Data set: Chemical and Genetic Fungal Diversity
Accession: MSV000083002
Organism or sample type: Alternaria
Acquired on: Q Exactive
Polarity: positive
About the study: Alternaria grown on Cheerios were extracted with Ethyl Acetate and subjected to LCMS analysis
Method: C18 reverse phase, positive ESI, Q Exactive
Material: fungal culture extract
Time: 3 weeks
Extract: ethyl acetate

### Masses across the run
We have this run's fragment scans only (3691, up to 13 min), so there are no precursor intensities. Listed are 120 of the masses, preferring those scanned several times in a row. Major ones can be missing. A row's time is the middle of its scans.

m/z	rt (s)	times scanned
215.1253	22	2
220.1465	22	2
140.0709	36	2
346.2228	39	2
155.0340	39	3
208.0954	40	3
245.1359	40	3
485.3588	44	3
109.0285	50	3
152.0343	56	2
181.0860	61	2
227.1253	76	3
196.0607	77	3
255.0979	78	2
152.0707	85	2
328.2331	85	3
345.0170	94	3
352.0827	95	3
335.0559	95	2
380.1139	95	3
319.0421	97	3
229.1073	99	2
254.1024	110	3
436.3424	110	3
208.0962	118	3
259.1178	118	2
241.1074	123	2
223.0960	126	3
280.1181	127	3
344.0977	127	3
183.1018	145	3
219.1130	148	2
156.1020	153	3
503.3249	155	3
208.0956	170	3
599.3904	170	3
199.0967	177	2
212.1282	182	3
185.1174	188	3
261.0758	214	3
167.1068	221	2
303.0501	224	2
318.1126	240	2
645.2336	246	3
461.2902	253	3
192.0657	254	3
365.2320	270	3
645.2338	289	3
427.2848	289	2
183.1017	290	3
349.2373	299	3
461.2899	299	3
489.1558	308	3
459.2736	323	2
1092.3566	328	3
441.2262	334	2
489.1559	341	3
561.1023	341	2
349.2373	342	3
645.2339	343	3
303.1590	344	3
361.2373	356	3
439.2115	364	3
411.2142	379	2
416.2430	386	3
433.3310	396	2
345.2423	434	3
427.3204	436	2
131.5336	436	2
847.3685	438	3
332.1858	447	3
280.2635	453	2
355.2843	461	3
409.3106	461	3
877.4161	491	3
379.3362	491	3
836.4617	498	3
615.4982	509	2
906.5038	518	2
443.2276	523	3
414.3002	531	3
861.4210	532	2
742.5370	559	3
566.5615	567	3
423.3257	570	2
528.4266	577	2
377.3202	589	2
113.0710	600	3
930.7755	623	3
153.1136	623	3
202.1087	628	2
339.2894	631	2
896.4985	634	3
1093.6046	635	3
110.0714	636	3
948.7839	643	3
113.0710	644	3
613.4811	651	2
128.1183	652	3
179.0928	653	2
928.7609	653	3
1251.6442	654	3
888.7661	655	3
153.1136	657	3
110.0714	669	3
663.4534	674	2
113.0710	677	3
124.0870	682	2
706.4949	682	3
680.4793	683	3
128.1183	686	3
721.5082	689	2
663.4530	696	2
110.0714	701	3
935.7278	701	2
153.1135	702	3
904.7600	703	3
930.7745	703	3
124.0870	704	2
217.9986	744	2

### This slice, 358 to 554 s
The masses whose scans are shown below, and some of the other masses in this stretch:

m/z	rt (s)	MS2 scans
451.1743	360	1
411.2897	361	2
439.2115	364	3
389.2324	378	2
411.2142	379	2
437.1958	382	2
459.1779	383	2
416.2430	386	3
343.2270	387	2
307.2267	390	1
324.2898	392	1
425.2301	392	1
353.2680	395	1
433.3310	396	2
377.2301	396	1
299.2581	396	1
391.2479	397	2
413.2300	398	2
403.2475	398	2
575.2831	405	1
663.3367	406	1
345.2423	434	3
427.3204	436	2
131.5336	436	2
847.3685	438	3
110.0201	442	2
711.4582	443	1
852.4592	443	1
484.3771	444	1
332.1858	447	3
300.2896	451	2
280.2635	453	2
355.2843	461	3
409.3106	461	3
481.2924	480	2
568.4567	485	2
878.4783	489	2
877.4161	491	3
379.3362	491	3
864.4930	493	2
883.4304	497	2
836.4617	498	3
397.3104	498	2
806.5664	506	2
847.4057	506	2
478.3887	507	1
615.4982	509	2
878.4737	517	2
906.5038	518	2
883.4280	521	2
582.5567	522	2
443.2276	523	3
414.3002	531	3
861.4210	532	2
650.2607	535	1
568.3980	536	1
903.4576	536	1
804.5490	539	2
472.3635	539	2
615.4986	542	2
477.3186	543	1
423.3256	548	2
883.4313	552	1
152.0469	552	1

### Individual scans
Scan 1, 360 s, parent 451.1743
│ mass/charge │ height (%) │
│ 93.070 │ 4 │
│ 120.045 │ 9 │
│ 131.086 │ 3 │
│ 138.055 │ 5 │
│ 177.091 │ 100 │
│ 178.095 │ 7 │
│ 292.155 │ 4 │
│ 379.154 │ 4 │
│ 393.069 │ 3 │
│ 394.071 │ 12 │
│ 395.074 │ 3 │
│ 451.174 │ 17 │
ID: Tentative formulas, best first: C18H31N2O9S+ 0.13. Small ions: 138.055 C7H8NO2+.

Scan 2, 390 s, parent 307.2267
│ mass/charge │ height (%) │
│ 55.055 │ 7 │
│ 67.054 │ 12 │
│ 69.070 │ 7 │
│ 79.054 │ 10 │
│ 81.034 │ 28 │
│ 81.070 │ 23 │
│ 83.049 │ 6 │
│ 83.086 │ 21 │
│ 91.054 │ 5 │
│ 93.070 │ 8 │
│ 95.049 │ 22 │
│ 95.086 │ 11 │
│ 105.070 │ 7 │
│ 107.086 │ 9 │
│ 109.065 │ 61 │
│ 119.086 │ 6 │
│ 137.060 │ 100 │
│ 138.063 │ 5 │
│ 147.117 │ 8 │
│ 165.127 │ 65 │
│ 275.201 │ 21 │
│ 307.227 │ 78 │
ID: Composition C19H31O3+; not identified further. (p = 1.00).
Fragment ions:
  m/z 55.055 C4H7+
  m/z 67.054 C5H7+
  m/z 69.070 C5H9+
  m/z 79.054 C6H7+
  m/z 81.034 C5H5O+
  m/z 81.070 C6H9+
  m/z 83.049 C5H7O+
  m/z 83.086 C6H11+
  m/z 91.054 C7H7+
  m/z 93.070 C7H9+
  m/z 95.049 C6H7O+
  m/z 95.086 C7H11+
  m/z 105.070 C8H9+
  m/z 107.086 C8H11+
  m/z 109.065 C7H9O+
  m/z 119.086 C9H11+
  m/z 137.060 C8H9O2+
  m/z 147.117 C11H15+
  m/z 165.127 C11H17O+
  m/z 275.201 C18H27O2+
  m/z 307.227 C19H31O3+ (precursor)

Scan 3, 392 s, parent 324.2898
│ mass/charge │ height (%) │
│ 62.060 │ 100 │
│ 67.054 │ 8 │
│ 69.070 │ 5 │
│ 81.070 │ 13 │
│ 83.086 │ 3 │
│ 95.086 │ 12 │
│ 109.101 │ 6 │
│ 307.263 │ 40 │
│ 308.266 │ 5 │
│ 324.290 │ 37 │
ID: Lipid NAE 18:2 (C20H37NO2, [M+H]+); chains and positions are not fixed. (p = 0.96).
Fragment ions:
  m/z 62.060 C2H8NO+
  m/z 67.054 C5H7+
  m/z 69.070 C5H9+
  m/z 81.070 C6H9+
  m/z 95.086 C7H11+
  m/z 109.101 C8H13+
  m/z 307.263 C20H35O2+
  m/z 324.290 C20H38NO2+ (precursor)

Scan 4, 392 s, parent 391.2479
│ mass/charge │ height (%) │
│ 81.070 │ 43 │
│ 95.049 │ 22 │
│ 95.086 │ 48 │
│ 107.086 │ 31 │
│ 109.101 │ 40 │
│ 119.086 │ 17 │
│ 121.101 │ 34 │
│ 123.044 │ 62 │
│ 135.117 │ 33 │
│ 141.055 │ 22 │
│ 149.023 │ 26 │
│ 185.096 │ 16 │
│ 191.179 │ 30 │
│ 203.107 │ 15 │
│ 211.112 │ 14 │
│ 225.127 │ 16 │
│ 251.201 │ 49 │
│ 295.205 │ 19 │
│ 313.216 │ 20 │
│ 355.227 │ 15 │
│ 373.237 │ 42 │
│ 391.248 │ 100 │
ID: Composition C23H35O5+; not identified further. (p = 1.00).
Fragment ions:
  m/z 81.070 C6H9+
  m/z 95.049 C6H7O+
  m/z 95.086 C7H11+
  m/z 107.086 C8H11+
  m/z 109.101 C8H13+
  m/z 119.086 C9H11+
  m/z 121.101 C9H13+
  m/z 123.044 C7H7O2+
  m/z 135.117 C10H15+
  m/z 141.055 C7H9O3+
  m/z 149.023 C8H5O3+
  m/z 185.096 C13H13O+
  m/z 191.179 C14H23+
  m/z 203.107 C13H15O2+
  m/z 211.112 C15H15O+
  m/z 251.201 C16H27O2+
  m/z 295.205 C21H27O+
  m/z 313.216 C21H29O2+
  m/z 355.227 C23H31O3+
  m/z 373.237 C23H33O4+
  m/z 391.248 C23H35O5+ (precursor)

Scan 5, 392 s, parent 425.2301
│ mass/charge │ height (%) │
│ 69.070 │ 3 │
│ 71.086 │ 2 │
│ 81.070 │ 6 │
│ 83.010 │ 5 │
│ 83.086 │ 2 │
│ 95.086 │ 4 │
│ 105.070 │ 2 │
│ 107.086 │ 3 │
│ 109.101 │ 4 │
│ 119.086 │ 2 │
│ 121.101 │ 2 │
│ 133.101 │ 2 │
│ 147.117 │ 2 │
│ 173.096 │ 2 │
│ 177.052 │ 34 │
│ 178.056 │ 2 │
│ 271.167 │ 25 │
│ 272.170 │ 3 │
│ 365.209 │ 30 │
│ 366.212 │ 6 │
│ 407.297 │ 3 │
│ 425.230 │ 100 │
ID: Ion C24H34NaO5+, likely [M+Na]+ of C24H34O5; structure open. (p = 0.97).
Fragment ions:
  m/z 69.070 C5H9+
  m/z 71.086 C5H11+
  m/z 81.070 C6H9+
  m/z 83.010 C2H4NaO2+
  m/z 83.086 C6H11+
  m/z 95.086 C7H11+
  m/z 105.070 C8H9+
  m/z 107.086 C8H11+
  m/z 109.101 C8H13+
  m/z 119.086 C9H11+
  m/z 121.101 C9H13+
  m/z 133.101 C10H13+
  m/z 147.117 C11H15+
  m/z 173.096 C12H13O+
  m/z 177.052 C8H10NaO3+
  m/z 271.167 C16H24NaO2+
  m/z 365.209 C22H30NaO3+
  m/z 425.230 C24H34NaO5+ (precursor)

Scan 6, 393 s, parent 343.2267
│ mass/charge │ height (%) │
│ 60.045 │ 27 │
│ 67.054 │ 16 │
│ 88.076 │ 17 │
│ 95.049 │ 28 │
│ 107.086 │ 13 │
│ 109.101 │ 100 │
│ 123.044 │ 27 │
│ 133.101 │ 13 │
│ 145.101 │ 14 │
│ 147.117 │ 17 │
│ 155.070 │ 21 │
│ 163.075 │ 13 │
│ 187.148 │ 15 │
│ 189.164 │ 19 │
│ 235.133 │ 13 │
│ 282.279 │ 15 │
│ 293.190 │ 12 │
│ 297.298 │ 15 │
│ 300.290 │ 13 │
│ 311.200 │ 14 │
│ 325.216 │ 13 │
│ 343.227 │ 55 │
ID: Composition C22H31O3+; not identified further. (p = 1.00).
Fragment ions:
  m/z 67.054 C5H7+
  m/z 95.049 C6H7O+
  m/z 107.086 C8H11+
  m/z 109.101 C8H13+
  m/z 123.044 C7H7O2+
  m/z 133.101 C10H13+
  m/z 145.101 C11H13+
  m/z 147.117 C11H15+
  m/z 155.070 C8H11O3+
  m/z 163.075 C10H11O2+
  m/z 187.148 C14H19+
  m/z 189.164 C14H21+
  m/z 235.133 C14H19O3+
  m/z 293.190 C21H25O+
  m/z 311.200 C21H27O2+
  m/z 325.216 C22H29O2+
  m/z 343.227 C22H31O3+ (precursor)

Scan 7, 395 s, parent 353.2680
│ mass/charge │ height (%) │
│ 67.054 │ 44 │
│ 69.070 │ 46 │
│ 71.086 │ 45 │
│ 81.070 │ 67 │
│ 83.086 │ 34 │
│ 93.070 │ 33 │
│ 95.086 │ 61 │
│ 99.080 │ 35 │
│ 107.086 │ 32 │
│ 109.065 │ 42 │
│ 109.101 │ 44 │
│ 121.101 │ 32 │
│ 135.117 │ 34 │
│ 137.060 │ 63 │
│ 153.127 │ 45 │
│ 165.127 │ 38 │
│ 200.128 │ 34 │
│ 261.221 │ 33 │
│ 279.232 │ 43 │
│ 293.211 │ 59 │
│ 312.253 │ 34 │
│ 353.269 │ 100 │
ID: Best ion formula, uncertain: C21H37O4+. (p = 0.78).
Fragment ions:
  m/z 67.054 C5H7+
  m/z 69.070 C5H9+
  m/z 71.086 C5H11+
  m/z 81.070 C6H9+
  m/z 83.086 C6H11+
  m/z 93.070 C7H9+
  m/z 95.086 C7H11+
  m/z 99.080 C6H11O+
  m/z 107.086 C8H11+
  m/z 109.065 C7H9O+
  m/z 109.101 C8H13+
  m/z 121.101 C9H13+
  m/z 135.117 C10H15+
  m/z 137.060 C8H9O2+
  m/z 153.127 C10H17O+
  m/z 165.127 C11H17O+
  m/z 261.221 C18H29O+
  m/z 279.232 C18H31O2+
  m/z 293.211 C18H29O3+
  m/z 353.269 C21H37O4+ (precursor)

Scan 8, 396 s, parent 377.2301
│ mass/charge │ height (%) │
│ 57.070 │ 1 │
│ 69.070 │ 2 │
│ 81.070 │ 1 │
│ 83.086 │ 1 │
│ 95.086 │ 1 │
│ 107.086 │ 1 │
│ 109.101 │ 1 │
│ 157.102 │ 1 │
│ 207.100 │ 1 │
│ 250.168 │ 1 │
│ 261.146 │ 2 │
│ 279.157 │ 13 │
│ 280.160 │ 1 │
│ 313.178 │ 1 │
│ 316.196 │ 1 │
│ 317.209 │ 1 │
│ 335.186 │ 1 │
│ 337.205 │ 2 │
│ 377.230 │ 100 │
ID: Ion C20H34NaO5+, likely [M+Na]+ of C20H34O5; structure open. (p = 0.91).
Candidates for C20H34O5 [M+Na]+, with the chance of each:
  CCC1OC(=O)C(C)=CC(C)C(O)C(C)CCC(=O)C(C)C(O)C1C: 7%
  CCC1OC(=O)C(C)C(O)C(C)C(O)C(C)CCC(=O)C(C)=CC1C: 6%
  none of these: 87%
Fragment ions:
  m/z 57.070 C4H9+
  m/z 69.070 C5H9+
  m/z 81.070 C6H9+
  m/z 83.086 C6H11+
  m/z 95.086 C7H11+
  m/z 109.101 C8H13+
  m/z 207.100 C10H16NaO3+
  m/z 261.146 C14H22NaO3+
  m/z 279.157 C14H24NaO4+
  m/z 317.209 C18H30NaO3+
  m/z 377.230 C20H34NaO5+ (precursor)

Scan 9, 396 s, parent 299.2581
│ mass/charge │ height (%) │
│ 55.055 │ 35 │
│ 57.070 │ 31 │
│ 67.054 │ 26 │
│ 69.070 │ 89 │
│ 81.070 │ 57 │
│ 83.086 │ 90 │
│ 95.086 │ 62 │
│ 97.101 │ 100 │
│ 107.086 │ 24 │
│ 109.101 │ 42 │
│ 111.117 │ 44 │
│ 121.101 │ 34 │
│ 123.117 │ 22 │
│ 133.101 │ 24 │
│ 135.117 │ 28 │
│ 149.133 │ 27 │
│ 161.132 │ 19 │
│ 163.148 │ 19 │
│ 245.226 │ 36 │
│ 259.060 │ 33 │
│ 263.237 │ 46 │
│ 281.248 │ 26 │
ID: Composition C18H35O3+; not identified further. (p = 1.00).
Fragment ions:
  m/z 55.055 C4H7+
  m/z 57.070 C4H9+
  m/z 67.054 C5H7+
  m/z 69.070 C5H9+
  m/z 81.070 C6H9+
  m/z 83.086 C6H11+
  m/z 95.086 C7H11+
  m/z 97.101 C7H13+
  m/z 107.086 C8H11+
  m/z 109.101 C8H13+
  m/z 111.117 C8H15+
  m/z 121.101 C9H13+
  m/z 123.117 C9H15+
  m/z 133.101 C10H13+
  m/z 135.117 C10H15+
  m/z 149.133 C11H17+
  m/z 161.132 C12H17+
  m/z 163.148 C12H19+
  m/z 245.226 C18H29+
  m/z 263.237 C18H31O+
  m/z 281.248 C18H33O2+

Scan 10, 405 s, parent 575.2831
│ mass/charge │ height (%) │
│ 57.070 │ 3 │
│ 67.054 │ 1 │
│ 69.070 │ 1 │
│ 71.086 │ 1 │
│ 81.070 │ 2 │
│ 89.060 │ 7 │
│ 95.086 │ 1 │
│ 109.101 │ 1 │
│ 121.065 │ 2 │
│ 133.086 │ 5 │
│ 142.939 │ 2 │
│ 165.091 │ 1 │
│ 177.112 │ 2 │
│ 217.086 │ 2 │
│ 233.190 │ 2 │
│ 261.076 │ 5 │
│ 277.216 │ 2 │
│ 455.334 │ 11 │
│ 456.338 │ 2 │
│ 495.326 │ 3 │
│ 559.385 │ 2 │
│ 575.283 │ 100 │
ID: Neutral losses: SO3 to 495.326. Small ions: 133.086 C6H13O3+, 121.065 C8H9O+, 109.101 C8H13+, 95.086 C7H11+, 89.060 C4H9O2+, 81.070 C6H9+, 71.086 C5H11+, 69.070 C5H9+, 67.054 C5H7+, 57.070 C4H9+.

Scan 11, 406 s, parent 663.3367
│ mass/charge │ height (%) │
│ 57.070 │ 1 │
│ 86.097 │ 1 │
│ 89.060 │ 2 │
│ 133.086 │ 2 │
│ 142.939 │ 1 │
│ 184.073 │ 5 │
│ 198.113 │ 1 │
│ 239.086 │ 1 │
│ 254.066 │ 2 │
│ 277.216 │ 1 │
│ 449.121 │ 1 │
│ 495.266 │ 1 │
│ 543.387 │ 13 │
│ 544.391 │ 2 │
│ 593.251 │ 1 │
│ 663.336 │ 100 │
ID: Small ions: 133.086 C6H13O3+, 89.060 C4H9O2+, 57.070 C4H9+.

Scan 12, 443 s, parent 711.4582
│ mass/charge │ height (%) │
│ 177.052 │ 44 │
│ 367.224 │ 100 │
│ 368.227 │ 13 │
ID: Best ion formula, uncertain: C44H64NaO6+. (p = 0.72).
Fragment ions:
  m/z 177.052 C8H10NaO3+
  m/z 367.224 C22H32NaO3+

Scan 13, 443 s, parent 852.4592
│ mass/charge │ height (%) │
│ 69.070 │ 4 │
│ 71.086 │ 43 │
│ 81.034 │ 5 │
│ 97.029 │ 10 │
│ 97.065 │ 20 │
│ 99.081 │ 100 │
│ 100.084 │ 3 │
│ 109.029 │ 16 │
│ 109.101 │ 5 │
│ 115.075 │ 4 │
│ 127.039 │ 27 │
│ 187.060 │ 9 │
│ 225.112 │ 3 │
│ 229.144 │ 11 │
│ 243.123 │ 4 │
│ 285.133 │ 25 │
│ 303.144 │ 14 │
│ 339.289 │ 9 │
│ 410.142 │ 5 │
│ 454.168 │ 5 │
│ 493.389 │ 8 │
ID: Best ion formula, uncertain: C40H70NO18+. This ion alone may not settle the call. (p = 0.65).
Fragment ions:
  m/z 71.086 C5H11+
  m/z 81.034 C5H5O+
  m/z 97.029 C5H5O2+
  m/z 97.065 C6H9O+
  m/z 99.081 C6H11O+
  m/z 109.029 C6H5O2+
  m/z 109.101 C8H13+
  m/z 127.039 C6H7O3+
  m/z 187.060 C8H11O5+
  m/z 229.144 C12H21O4+
  m/z 285.133 C14H21O6+
  m/z 303.144 C14H23O7+
  m/z 339.289 C21H39O3+
  m/z 493.389 C30H53O5+

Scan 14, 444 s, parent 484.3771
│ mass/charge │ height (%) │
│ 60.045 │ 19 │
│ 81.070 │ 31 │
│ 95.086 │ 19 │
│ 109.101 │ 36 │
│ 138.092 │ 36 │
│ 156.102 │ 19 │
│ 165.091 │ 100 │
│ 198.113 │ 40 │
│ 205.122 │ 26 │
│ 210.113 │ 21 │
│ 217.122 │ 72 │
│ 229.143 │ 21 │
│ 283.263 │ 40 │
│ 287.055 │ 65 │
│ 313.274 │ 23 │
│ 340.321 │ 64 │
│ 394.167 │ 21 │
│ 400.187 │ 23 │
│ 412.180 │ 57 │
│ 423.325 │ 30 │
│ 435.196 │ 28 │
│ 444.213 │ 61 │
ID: Small ions: 165.091 C10H13O2+, 156.102 C8H14NO2+, 138.092 C8H12NO+, 109.101 C8H13+, 95.086 C7H11+, 81.070 C6H9+, 60.045 C2H6NO+.

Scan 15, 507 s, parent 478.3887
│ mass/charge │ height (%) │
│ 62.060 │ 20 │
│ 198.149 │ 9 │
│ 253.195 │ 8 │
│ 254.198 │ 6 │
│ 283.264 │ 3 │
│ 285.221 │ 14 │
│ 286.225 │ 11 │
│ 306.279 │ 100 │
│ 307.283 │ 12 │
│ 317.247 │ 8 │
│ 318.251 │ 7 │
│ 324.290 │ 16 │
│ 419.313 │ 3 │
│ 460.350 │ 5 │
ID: Composition C29H52NO4+; not identified further. (p = 0.95).
Fragment ions:
  m/z 62.060 C2H8NO+
  m/z 198.149 C11H20NO2+
  m/z 253.195 C19H25+
  m/z 306.279 C20H36NO+
  m/z 317.247 C21H33O2+
  m/z 324.290 C20H38NO2+

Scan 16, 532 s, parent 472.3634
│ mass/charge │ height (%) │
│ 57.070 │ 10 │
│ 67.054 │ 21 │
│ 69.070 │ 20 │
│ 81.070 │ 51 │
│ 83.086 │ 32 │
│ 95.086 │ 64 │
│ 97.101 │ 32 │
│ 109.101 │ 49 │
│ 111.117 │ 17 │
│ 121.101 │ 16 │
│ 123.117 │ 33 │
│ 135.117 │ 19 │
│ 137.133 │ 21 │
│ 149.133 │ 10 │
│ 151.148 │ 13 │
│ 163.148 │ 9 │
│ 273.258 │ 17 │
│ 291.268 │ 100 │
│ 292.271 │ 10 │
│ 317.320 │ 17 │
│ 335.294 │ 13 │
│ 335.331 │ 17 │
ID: Ion C26H50NO6+, likely [M+NH4]+ of C26H46O6; structure open. (p = 0.95).
Fragment ions:
  m/z 57.070 C4H9+
  m/z 67.054 C5H7+
  m/z 69.070 C5H9+
  m/z 81.070 C6H9+
  m/z 83.086 C6H11+
  m/z 95.086 C7H11+
  m/z 97.101 C7H13+
  m/z 109.101 C8H13+
  m/z 111.117 C8H15+
  m/z 121.101 C9H13+
  m/z 123.117 C9H15+
  m/z 135.117 C10H15+
  m/z 137.133 C10H17+
  m/z 149.133 C11H17+
  m/z 151.148 C11H19+
  m/z 163.148 C12H19+
  m/z 291.268 C20H35O+
  m/z 317.320 C23H41+
  m/z 335.294 C22H39O2+
  m/z 335.331 C23H43O+

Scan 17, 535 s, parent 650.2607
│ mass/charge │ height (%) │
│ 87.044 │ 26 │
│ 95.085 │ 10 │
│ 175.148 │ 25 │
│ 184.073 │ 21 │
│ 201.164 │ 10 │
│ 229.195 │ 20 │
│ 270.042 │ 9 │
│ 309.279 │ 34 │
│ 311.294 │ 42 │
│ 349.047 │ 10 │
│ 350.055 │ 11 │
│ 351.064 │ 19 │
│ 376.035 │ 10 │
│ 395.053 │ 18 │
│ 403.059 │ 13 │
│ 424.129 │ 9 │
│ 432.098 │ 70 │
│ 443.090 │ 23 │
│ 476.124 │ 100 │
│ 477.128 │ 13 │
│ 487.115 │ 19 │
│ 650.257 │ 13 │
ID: Small ions: 95.085 C7H11+, 87.044 C4H7O2+.

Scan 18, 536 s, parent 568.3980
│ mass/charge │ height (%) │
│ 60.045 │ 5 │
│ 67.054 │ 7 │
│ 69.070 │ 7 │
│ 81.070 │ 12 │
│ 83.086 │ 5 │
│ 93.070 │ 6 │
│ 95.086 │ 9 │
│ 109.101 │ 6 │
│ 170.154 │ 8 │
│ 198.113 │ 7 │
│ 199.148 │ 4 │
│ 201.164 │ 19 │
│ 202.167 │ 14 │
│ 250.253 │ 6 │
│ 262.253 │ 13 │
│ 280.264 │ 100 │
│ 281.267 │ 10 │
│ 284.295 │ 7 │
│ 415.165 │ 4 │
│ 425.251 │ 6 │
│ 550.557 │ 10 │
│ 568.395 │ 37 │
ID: Best ion formula, uncertain: C35H54NO5+. A better scan would help confirm this. (p = 0.53).
Fragment ions:
  m/z 60.045 C2H6NO+
  m/z 67.054 C5H7+
  m/z 69.070 C5H9+
  m/z 81.070 C6H9+
  m/z 83.086 C6H11+
  m/z 93.070 C7H9+
  m/z 95.086 C7H11+
  m/z 109.101 C8H13+
  m/z 170.154 C10H20NO+
  m/z 198.113 C10H16NO3+
  m/z 199.148 C15H19+
  m/z 201.164 C15H21+
  m/z 250.253 C17H32N+
  m/z 262.253 C18H32N+
  m/z 280.264 C18H34NO+
  m/z 284.295 C18H38NO+
  m/z 568.395 C35H54NO5+ (precursor)

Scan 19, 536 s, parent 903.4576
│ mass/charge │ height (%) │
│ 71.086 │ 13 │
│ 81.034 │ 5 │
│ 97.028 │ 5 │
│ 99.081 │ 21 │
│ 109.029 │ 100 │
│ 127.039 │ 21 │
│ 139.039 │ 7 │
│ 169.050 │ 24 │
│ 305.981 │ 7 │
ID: Best ion formula, uncertain: C44H71O19+. This ion alone may not settle the call. (p = 0.76).
Fragment ions:
  m/z 71.086 C5H11+
  m/z 81.034 C5H5O+
  m/z 97.028 C5H5O2+
  m/z 99.081 C6H11O+
  m/z 109.029 C6H5O2+
  m/z 127.039 C6H7O3+
  m/z 139.039 C7H7O3+
  m/z 169.050 C8H9O4+

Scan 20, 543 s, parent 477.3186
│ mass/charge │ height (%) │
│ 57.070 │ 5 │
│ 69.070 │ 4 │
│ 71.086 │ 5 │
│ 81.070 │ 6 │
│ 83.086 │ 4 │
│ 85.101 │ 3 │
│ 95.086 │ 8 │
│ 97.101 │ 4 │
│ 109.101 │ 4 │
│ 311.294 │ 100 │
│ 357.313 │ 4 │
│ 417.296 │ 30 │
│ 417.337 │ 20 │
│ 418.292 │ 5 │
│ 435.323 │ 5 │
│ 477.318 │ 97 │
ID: Elutes with scan 16, and the two masses fit one molecule, C26H46O6, as [M+NH4]+ there and [M+Na]+ here. That would make the ion C26H46NaO6+.
Fragment ions:
  m/z 57.070 C4H9+
  m/z 69.070 C5H9+
  m/z 71.086 C5H11+
  m/z 81.070 C6H9+
  m/z 95.086 C7H11+
  m/z 109.101 C8H13+
  m/z 311.294 C20H39O2+
  m/z 477.318 C26H46NaO6+ (precursor)

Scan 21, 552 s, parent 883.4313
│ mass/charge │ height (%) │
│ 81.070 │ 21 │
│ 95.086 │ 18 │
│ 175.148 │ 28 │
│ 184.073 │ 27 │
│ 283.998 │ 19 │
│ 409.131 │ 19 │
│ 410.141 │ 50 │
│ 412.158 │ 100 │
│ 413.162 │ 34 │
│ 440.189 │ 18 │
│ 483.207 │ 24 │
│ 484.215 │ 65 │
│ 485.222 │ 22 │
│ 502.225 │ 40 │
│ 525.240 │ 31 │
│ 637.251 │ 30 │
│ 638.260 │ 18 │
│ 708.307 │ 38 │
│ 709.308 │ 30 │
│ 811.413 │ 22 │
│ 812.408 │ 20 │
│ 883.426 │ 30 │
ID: Small ions: 95.086 C7H11+, 81.070 C6H9+.

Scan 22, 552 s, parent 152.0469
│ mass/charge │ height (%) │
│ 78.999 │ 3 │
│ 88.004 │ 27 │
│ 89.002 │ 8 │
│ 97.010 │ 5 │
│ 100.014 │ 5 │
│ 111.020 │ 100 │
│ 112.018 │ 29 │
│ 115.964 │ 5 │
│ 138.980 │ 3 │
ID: Tentative formulas, best first: C9H7NNa+ 0.08.

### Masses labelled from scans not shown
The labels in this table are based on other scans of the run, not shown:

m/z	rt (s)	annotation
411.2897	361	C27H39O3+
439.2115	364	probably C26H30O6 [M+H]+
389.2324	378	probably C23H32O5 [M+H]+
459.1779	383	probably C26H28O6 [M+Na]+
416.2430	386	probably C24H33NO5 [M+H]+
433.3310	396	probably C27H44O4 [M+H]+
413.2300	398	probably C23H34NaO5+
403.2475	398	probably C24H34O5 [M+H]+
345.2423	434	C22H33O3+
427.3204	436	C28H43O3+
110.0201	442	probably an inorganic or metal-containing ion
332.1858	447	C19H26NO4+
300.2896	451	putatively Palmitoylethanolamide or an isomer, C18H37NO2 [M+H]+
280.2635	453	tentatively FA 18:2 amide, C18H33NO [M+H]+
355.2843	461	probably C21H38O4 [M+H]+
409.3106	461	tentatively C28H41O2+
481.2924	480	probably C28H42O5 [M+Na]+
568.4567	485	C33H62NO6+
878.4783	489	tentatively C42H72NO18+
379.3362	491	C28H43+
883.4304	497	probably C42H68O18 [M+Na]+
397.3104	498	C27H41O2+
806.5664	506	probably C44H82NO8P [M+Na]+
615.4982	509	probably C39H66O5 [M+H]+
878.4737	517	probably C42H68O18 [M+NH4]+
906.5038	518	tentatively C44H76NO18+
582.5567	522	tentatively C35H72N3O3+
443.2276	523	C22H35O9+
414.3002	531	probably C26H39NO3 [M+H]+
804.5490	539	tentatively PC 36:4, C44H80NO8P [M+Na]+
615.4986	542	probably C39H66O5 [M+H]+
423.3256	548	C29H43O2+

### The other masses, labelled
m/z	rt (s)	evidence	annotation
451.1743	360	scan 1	unassigned
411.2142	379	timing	probably [M+Na]+ of the molecule that gives 389.2324 (C23H32O5)
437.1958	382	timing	probably [M+H]+ of the molecule that gives 459.1779 (C26H28O6)
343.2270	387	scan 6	C22H31O3+
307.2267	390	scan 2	C19H31O3+
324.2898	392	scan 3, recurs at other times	NAE 18:2, C20H37NO2 [M+H]+ (perhaps background, or a peak's tail)
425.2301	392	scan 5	probably C24H34O5 [M+Na]+
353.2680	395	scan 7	tentatively C21H37O4+
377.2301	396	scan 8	probably C20H34O5 [M+Na]+
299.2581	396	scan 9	C18H35O3+
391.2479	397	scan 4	C23H35O5+
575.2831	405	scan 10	unassigned
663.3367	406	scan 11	unassigned
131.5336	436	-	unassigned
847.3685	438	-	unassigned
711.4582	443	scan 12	tentatively C44H64NaO6+
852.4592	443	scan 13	tentatively C40H70NO18+
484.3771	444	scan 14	unassigned
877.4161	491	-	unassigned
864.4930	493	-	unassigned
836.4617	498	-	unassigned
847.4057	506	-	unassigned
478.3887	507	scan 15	C29H52NO4+
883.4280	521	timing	probably [M+Na]+ of the molecule that gives 878.4737 (C42H68O18)
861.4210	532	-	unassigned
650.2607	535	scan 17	unassigned
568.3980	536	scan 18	tentatively C35H54NO5+
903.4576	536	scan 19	tentatively C44H71O19+
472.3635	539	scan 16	probably C26H46O6 [M+NH4]+
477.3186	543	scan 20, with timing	probably [M+Na]+ of the molecule that gives 472.3635 (C26H46O6)
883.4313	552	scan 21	unassigned
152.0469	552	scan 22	unassigned

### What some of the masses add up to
- At 378 s, 2 masses probably come from one molecule, C23H32O5: 389.2324 [M+H]+ and 411.2142 [M+Na]+.
- At 383 s, 2 masses probably come from one molecule, C26H28O6: 459.1779 [M+Na]+ and 437.1958 [M+H]+.
- At 517 s, 2 masses probably come from one molecule, C42H68O18: 878.4737 [M+NH4]+ and 883.4280 [M+Na]+.
- At 539 s, 2 masses probably come from one molecule, C26H46O6: 472.3635 [M+NH4]+ and 477.3186 [M+Na]+.